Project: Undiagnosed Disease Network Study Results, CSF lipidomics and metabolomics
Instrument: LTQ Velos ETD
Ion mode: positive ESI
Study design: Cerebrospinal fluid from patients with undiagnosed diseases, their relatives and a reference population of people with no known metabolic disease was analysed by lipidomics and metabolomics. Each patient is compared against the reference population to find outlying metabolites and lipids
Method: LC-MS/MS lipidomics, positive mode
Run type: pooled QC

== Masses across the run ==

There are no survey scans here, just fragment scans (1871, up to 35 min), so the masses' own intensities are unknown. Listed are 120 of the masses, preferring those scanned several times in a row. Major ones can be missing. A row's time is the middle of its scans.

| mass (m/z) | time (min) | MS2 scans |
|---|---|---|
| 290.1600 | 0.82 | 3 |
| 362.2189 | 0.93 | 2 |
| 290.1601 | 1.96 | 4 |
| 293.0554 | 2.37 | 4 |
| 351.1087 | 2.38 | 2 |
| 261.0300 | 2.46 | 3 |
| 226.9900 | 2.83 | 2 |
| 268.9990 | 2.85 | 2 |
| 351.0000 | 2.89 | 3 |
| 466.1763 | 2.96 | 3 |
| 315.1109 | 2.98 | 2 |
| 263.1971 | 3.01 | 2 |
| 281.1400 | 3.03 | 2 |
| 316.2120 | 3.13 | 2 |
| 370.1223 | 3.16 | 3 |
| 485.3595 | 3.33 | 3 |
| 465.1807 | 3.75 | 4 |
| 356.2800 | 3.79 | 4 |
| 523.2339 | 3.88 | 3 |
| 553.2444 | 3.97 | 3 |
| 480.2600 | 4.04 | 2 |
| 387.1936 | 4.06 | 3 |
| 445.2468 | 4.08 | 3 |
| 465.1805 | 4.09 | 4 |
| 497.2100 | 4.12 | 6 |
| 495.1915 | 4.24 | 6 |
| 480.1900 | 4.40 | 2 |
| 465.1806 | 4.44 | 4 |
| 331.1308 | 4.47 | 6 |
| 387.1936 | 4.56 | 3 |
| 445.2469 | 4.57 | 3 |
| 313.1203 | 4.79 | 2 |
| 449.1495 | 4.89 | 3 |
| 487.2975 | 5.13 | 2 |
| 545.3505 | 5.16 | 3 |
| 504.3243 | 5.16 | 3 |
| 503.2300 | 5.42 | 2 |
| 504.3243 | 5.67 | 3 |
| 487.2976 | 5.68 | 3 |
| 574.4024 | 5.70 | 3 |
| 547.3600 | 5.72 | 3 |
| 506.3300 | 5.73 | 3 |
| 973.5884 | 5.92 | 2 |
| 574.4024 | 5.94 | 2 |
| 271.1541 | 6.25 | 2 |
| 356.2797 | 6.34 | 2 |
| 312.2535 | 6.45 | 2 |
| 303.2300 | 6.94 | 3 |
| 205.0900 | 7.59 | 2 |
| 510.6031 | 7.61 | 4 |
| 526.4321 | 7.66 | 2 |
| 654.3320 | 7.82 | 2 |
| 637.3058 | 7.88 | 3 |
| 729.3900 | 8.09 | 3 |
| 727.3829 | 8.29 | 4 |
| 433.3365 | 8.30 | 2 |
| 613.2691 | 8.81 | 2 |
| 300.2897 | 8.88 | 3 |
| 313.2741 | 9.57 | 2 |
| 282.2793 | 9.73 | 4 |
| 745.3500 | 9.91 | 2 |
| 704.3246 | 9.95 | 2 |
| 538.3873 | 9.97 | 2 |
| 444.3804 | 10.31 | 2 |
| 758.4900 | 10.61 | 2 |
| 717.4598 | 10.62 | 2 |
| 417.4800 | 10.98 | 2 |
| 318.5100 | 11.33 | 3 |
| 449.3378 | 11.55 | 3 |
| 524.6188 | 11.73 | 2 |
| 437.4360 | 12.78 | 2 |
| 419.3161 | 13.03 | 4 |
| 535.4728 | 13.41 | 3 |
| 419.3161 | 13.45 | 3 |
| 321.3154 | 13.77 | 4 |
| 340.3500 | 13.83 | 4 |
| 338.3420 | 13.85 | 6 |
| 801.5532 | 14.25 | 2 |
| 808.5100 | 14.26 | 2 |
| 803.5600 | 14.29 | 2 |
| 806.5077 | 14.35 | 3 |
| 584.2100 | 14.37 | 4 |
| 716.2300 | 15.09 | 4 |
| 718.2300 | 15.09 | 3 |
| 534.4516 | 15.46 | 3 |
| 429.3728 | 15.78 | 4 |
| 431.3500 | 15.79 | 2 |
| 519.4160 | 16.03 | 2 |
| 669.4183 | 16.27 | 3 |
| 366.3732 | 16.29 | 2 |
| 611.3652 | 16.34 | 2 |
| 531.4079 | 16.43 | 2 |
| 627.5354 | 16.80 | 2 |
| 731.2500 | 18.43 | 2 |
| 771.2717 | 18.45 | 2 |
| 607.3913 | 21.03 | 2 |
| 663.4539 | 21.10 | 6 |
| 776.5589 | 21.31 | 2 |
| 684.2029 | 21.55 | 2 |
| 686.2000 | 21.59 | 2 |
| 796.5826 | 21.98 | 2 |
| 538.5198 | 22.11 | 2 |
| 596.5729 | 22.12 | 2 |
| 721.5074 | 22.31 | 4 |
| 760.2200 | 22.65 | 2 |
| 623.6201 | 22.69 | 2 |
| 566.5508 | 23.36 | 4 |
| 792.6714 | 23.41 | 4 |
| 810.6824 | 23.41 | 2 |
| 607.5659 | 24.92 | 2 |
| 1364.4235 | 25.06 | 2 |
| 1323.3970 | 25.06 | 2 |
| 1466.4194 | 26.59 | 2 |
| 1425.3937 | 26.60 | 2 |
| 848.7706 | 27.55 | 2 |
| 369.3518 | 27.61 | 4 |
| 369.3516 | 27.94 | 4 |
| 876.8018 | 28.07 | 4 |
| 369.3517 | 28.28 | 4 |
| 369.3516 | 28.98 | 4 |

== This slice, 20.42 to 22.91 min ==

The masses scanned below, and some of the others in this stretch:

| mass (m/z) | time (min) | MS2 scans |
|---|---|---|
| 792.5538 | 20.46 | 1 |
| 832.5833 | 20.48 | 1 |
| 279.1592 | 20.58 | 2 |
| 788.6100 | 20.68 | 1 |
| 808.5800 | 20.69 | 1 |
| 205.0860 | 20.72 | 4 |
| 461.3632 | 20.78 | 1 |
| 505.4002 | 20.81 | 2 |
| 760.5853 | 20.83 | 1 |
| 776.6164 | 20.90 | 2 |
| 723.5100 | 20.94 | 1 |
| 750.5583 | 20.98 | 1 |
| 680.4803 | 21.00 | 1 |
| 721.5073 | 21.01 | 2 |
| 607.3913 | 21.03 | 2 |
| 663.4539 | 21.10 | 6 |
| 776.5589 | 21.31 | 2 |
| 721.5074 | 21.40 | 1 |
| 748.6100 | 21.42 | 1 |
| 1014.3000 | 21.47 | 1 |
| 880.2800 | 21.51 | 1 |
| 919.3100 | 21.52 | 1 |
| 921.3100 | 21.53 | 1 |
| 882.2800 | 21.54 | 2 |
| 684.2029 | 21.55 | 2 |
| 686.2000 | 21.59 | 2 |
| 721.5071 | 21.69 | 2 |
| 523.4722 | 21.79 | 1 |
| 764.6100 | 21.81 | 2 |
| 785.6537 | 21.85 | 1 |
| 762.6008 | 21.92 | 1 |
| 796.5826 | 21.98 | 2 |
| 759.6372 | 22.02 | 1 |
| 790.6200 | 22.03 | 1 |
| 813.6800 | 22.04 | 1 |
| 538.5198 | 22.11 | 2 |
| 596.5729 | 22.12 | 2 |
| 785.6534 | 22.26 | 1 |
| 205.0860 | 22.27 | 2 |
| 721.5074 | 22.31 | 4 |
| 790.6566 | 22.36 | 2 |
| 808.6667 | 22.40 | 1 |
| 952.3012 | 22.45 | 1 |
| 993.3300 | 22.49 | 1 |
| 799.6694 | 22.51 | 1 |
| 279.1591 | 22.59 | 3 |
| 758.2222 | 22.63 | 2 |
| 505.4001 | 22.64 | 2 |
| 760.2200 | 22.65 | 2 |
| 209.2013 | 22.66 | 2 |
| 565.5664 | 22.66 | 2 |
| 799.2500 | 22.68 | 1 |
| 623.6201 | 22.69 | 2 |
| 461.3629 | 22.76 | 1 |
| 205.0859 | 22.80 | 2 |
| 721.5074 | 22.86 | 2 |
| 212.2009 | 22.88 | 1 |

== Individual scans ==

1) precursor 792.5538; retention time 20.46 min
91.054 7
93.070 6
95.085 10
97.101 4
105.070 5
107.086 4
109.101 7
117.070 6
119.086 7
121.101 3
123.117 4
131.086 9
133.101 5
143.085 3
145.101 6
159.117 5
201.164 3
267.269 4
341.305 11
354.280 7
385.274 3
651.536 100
Lipid: PE 40:6 (C45H78NO8P, [M+H]+). Sum composition; the individual chains are not resolved.
Peak assignments: 651.536: C43H71O4+ | 354.280: C24H36NO+ | 341.305: C21H41O3+ | 159.117: C12H15+ | 145.101: C11H13+ | 133.101: C10H13+ | 131.086: C10H11+ | 119.086: C9H11+ | 117.070: C9H9+ | 109.101: C8H13+ | 105.070: C8H9+ | 97.101: C7H13+ | 95.085: C7H11+ | 93.070: C7H9+ | 91.054: C7H7+

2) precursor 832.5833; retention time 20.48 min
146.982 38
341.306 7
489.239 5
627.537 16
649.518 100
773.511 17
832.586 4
Tentatively the lipid PC 38:4 (C46H84NO8P, [M+Na]+).
Peak assignments: 832.586: C46H84NNaO8P+ (precursor) | 773.511: C43H75NaO8P+ (C3H9N lost) | 627.537: C41H71O4+ | 489.239: C25H39NaO6P+ | 341.306: C21H41O3+ | 146.982: C2H5NaO4P+

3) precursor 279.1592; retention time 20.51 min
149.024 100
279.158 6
C16H23O4+; most likely C16H22O4 as [M+H]+. No structure assigned. Likely class: Benzene and substituted derivatives.
Peak assignments: 279.158: C16H23O4+ (precursor) | 149.024: C8H5O3+

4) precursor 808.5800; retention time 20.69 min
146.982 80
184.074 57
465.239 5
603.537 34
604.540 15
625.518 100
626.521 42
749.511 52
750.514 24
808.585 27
Ion formula C44H84NNaO8P+; adduct and structure open. Likely class: Glycerophospholipids.
Peak assignments: 808.585: C44H84NNaO8P+ (precursor) | 749.511: C41H75NaO8P+ (C3H9N lost) | 603.537: C39H71O4+ | 465.239: C23H39NaO6P+ | 146.982: C2H5NaO4P+

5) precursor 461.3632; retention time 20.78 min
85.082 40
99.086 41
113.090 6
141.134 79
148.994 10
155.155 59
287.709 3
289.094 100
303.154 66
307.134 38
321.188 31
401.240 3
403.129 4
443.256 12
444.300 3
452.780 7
Ion formula C29H49O4+; adduct and structure open. A better scan would help confirm this. Much of the strong signal is not assigned to this ion.

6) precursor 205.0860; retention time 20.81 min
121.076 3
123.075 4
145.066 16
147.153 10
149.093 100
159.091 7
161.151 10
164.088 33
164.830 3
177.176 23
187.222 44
Best ion formula, uncertain: C12H13O3+. A better scan would help confirm this. Much of the strong signal is not assigned to this ion.

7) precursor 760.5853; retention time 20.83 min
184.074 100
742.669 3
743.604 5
PC 34:1, C42H82NO8P, [M+H]+; phosphatidylcholine by its class-specific fragments.
Peak assignments: 184.074: C5H15NO4P+

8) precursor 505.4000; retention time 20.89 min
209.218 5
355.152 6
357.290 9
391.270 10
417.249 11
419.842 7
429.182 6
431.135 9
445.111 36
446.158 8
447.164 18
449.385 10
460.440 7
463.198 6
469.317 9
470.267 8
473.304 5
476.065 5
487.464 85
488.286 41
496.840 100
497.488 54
Best ion formula, uncertain: C30H53N2O4+. A better scan would help confirm this.

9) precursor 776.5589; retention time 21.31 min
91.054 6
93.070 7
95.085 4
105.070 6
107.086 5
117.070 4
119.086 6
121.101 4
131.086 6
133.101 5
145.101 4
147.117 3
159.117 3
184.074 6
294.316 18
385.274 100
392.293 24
Ion formula C45H79NO7P+; adduct and structure open. Likely class: Glycerophospholipids.
Peak assignments: 392.293: C20H43NO4P+ | 385.274: C25H37O3+ | 294.316: C20H40N+ | 184.074: C5H15NO4P+ | 133.101: C10H13+ | 131.086: C10H11+ | 119.086: C9H11+ | 117.070: C9H9+ | 107.086: C8H11+ | 105.070: C8H9+ | 95.085: C7H11+ | 93.070: C7H9+ | 91.054: C7H7+

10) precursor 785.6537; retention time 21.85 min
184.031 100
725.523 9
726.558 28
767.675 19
Ion formula C45H90N2O6P+; adduct and structure open.

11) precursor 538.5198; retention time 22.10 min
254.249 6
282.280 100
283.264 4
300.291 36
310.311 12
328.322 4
C34H68NO3+; most likely C34H67NO3 as [M+H]+. No structure assigned. Likely class: Fatty Acyls.
Structure candidates for C34H67NO3 [M+H]+, most likely first: 0.25 2-(hexadecanoylamino)ethyl hexadecanoate, CCCCCCCCCCCCCCCC(=O)NCCOC(=O)CCCCCCCCCCCCCCC | 0.06 N-hexadecanoyl-N-(2-hydroxyethyl)hexadecanamide, CCCCCCCCCCCCCCCC(=O)N(CCO)C(=O)CCCCCCCCCCCCCCC | 0.69 other
Peak assignments: 310.311: C20H40NO+ | 300.291: C18H38NO2+ | 283.264: C18H35O2+ | 282.280: C18H36NO+ | 254.249: C16H32NO+

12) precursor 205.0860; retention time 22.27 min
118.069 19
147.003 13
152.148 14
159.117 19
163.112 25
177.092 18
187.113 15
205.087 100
Best ion formula, uncertain: C12H13O3+. A better scan would help confirm this.

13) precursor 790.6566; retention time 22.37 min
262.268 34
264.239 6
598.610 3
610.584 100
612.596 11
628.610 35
Best ion formula, uncertain: C48H88NO7+. A better scan would help confirm this.

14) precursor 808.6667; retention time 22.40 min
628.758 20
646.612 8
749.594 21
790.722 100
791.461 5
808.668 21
Best ion formula, uncertain: C48H90NO8+. A better scan would help confirm this. Much of the strong signal is not assigned to this ion.

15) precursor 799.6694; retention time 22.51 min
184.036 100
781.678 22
Ion formula C46H92N2O6P+; adduct and structure open. A better scan would help confirm this.

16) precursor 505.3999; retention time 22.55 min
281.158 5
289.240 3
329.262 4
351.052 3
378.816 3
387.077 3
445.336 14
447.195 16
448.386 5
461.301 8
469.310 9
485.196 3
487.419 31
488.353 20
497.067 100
Best ion formula, uncertain: C30H53N2O4+. A better scan would help confirm this. Much of the strong signal is not assigned to this ion.

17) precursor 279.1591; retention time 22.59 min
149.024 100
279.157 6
Tentatively Dibutyl phthalate, CCCCOC(=O)c1ccccc1C(=O)OCCCC or a related isomer (C16H22O4, [M+H]+). Likely class: Benzene and substituted derivatives.
Peak assignments: 279.157: C16H23O4+ (precursor) | 149.024: C8H5O3+

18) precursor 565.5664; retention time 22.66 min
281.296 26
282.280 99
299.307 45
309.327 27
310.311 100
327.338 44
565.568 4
[M+H]+ of C36H72N2O2; probably N-[2-(hexadecanoylamino)ethyl]octadecanamide, CCCCCCCCCCCCCCCCCC(=O)NCCNC(=O)CCCCCCCCCCCCCCC or a near isomer. Likely class: Fatty Acyls.
Peak assignments: 565.568: C36H73N2O2+ (precursor) | 327.338: C20H43N2O+ | 310.311: C20H40NO+ | 309.327: C20H41N2+ | 299.307: C18H39N2O+ | 282.280: C18H36NO+ | 281.296: C18H37N2+

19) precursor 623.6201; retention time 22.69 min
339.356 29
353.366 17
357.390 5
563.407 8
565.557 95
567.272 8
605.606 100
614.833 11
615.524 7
Reads as inorganic or metal-containing ion. A better scan would help confirm this.

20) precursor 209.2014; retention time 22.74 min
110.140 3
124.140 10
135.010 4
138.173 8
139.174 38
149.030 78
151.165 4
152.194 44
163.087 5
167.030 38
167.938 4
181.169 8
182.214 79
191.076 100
Ion formula C13H25N2+; adduct and structure open. A better scan would help confirm this.

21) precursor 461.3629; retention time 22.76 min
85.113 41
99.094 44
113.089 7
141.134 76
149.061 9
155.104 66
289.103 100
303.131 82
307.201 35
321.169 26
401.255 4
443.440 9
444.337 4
Ion formula C29H49O4+; adduct and structure open. A better scan would help confirm this. Much of the strong signal is not assigned to this ion.

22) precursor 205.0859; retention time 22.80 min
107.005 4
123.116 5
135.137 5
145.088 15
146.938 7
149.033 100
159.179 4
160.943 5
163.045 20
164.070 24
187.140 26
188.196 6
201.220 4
Best ion formula, uncertain: C12H13O3+. A better scan would help confirm this. Much of the strong signal is not assigned to this ion.

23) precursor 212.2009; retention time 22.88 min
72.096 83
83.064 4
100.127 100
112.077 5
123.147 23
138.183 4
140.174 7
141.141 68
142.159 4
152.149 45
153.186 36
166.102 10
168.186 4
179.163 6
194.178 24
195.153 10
Best ion formula, uncertain: C13H26NO+. Much of the strong signal is not assigned to this ion.

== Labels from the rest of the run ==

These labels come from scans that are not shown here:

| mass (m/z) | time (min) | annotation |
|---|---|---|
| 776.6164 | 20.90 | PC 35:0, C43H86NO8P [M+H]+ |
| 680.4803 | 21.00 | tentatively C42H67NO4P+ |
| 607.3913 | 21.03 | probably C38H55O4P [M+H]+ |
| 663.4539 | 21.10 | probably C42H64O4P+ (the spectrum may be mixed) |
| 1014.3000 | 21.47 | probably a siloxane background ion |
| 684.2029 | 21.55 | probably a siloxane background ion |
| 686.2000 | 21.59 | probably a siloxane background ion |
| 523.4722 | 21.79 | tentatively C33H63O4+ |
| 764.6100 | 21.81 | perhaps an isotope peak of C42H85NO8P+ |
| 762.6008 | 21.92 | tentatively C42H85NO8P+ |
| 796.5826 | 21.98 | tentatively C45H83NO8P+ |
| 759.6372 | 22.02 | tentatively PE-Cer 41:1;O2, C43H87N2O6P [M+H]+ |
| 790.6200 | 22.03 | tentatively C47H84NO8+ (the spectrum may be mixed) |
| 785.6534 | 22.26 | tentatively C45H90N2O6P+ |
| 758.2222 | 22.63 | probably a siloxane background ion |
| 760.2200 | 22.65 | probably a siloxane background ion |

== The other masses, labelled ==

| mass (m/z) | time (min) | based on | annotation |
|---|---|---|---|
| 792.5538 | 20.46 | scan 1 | PE 40:6, C45H78NO8P [M+H]+ |
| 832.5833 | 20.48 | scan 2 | tentatively PC 38:4, C46H84NO8P [M+Na]+ |
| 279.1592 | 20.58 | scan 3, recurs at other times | probably C16H22O4 [M+H]+ (perhaps background, or a peak's tail) |
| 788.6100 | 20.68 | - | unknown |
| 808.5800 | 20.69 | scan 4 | C44H84NNaO8P+ |
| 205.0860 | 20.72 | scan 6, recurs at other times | tentatively C12H13O3+ (the spectrum may be mixed) (perhaps background, or a peak's tail) |
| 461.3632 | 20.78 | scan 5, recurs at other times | probably C29H49O4+ (the spectrum may be mixed) (perhaps background, or a peak's tail) |
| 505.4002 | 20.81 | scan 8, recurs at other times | tentatively C30H53N2O4+ (perhaps background, or a peak's tail) |
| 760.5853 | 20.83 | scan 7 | PC 34:1, C42H82NO8P [M+H]+ |
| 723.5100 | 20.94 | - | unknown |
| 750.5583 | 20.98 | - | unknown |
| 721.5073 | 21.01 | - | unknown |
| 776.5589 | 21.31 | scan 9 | C45H79NO7P+ |
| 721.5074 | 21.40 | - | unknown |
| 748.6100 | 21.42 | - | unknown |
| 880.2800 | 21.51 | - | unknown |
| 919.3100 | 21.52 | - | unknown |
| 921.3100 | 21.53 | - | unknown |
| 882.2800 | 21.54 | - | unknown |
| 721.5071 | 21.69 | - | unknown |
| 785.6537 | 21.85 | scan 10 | C45H90N2O6P+ |
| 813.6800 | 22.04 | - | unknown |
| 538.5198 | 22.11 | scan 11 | probably C34H67NO3 [M+H]+ |
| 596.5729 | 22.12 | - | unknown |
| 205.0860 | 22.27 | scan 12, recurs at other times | tentatively C12H13O3+ (perhaps background, or a peak's tail) |
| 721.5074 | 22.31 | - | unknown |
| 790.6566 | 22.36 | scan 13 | tentatively C48H88NO7+ |
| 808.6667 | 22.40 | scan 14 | tentatively C48H90NO8+ (the spectrum may be mixed) |
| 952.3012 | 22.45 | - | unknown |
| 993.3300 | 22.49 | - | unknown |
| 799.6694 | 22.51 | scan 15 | probably C46H92N2O6P+ |
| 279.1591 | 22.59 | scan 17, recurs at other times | tentatively Dibutyl phthalate or an isomer, C16H22O4 [M+H]+, usually a lab contaminant (perhaps background, or a peak's tail) |
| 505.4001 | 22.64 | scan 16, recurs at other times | tentatively C30H53N2O4+ (the spectrum may be mixed) (perhaps background, or a peak's tail) |
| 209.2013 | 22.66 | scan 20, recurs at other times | probably C13H25N2+ (perhaps background, or a peak's tail) |
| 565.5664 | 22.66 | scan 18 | likely N-[2-(hexadecanoylamino)ethyl]octadecanamide or an isomer, C36H72N2O2 [M+H]+, usually a lab contaminant |
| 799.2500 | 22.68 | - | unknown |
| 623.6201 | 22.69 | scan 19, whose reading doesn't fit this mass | unknown |
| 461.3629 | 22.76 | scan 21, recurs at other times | probably C29H49O4+ (the spectrum may be mixed) (perhaps background, or a peak's tail) |
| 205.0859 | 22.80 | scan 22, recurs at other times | tentatively C12H13O3+ (the spectrum may be mixed) (perhaps background, or a peak's tail) |
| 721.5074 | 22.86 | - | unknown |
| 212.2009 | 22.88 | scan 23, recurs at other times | tentatively C13H26NO+ (the spectrum may be mixed) (perhaps background, or a peak's tail) |